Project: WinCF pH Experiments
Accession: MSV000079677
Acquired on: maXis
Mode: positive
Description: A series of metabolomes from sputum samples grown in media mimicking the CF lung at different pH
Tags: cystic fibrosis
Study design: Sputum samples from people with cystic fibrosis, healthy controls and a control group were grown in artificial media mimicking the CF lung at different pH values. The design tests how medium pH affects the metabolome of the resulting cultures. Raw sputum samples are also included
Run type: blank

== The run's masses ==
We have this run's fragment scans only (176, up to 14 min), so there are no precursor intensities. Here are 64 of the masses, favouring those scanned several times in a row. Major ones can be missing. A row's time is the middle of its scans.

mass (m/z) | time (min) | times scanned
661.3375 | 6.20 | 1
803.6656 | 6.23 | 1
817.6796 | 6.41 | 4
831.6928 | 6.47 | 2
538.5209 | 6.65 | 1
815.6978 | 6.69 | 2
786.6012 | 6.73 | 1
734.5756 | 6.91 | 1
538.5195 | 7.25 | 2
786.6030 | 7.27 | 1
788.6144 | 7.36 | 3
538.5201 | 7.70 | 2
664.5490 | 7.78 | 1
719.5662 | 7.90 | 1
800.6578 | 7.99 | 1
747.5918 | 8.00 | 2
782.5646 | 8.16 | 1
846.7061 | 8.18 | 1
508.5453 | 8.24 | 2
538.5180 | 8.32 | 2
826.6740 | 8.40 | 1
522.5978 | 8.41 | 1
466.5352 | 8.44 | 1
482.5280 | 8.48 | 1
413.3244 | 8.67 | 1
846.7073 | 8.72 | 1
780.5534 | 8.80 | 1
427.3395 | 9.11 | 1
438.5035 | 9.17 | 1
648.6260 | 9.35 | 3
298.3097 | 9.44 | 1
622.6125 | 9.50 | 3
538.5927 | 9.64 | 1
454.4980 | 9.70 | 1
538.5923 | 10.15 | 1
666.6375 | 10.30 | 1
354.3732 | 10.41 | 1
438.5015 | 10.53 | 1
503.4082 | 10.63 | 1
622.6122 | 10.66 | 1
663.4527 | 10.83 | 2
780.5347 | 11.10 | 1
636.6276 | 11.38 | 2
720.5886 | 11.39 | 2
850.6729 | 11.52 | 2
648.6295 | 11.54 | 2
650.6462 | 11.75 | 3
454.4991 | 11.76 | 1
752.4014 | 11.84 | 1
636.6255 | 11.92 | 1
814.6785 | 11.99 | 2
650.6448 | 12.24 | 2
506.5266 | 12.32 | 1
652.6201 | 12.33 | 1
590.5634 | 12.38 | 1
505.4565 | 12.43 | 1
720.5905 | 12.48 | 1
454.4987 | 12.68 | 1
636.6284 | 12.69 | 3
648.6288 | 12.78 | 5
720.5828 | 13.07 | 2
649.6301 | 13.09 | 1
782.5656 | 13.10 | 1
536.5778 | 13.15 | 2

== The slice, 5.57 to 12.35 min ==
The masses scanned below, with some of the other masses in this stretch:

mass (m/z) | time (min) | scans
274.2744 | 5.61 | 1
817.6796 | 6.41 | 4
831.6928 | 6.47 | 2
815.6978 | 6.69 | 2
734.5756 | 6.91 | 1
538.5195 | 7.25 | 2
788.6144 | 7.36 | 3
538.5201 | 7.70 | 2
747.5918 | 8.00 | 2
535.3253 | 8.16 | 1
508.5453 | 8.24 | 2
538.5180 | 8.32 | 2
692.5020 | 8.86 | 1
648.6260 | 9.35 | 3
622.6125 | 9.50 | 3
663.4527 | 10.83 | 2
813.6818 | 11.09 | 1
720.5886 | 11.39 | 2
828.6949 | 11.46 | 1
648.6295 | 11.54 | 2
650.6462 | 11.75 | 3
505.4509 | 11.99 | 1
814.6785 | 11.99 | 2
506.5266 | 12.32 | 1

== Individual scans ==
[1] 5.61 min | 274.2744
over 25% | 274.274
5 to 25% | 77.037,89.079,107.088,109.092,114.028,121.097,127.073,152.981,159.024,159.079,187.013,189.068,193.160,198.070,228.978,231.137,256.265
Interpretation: Ion formula probably C16H36NO2+. Some main peaks are unassigned, so the spectrum may be mixed.

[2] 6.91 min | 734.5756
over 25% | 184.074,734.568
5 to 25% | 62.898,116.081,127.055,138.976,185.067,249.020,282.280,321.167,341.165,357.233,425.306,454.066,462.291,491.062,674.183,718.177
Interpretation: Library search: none. No confident formula. Fragments with one fitting formula: 127.055 C10H7+, 116.081 C4H10N3O+.

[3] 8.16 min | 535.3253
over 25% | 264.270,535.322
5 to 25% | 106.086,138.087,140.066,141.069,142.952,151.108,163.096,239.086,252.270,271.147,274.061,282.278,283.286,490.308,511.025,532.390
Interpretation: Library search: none. No confident formula. Fragments with one fitting formula: 141.069 C11H9+, 106.086 C4H12NO2+.

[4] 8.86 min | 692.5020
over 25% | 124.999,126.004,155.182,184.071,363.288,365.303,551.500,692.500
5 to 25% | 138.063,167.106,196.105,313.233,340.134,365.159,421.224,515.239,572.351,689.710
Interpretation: Ion formula probably C40H71NO6P+.

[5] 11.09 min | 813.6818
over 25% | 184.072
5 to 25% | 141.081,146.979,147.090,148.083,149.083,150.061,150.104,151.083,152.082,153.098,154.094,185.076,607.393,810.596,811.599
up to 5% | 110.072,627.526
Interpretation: Probably SM 42:2;O2, C47H93N2O6P, as [M+H]+.
Annotated peaks: 152.082 C9H12O2+•

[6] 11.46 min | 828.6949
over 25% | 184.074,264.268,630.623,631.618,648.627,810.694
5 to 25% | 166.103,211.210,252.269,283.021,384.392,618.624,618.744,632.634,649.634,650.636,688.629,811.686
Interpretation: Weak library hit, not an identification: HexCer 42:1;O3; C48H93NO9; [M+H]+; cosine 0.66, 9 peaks. No confident formula. Losses from the precursor: C6H12O6 to 648.627.

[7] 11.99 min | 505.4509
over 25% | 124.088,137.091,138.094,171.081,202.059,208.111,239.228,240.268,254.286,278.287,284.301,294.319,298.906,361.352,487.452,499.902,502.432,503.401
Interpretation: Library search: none. No confident formula.

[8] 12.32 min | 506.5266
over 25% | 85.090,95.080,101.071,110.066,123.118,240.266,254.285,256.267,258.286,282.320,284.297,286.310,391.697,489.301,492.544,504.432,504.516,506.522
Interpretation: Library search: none. No confident formula. Fragments with one fitting formula: 123.118 C9H15+, 101.071 C4H9N2O+.

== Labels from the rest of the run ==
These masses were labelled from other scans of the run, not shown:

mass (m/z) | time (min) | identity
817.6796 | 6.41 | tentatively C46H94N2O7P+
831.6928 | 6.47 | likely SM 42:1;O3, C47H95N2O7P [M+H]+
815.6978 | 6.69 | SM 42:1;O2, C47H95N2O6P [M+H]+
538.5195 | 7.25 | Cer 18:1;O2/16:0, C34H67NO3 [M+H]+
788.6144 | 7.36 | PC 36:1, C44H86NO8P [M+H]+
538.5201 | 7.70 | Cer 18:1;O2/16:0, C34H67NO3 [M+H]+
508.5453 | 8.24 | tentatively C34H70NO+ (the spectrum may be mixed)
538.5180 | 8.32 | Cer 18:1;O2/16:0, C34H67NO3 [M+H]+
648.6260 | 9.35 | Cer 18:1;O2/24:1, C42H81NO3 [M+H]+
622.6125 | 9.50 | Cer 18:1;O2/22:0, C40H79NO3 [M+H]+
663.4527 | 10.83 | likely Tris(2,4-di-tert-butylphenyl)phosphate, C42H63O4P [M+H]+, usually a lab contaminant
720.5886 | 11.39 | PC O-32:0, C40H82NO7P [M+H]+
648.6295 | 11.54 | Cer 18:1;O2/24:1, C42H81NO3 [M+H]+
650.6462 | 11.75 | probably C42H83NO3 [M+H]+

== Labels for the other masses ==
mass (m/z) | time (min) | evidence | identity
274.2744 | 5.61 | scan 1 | tentatively C16H36NO2+ (the spectrum may be mixed)
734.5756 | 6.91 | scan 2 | unknown
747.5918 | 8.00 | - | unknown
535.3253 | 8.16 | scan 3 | unknown
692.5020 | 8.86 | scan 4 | tentatively C40H71NO6P+
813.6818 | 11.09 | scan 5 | likely SM 42:2;O2, C47H93N2O6P [M+H]+
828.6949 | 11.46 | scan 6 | unknown
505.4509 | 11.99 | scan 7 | unknown
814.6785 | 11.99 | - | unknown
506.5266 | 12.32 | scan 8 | unknown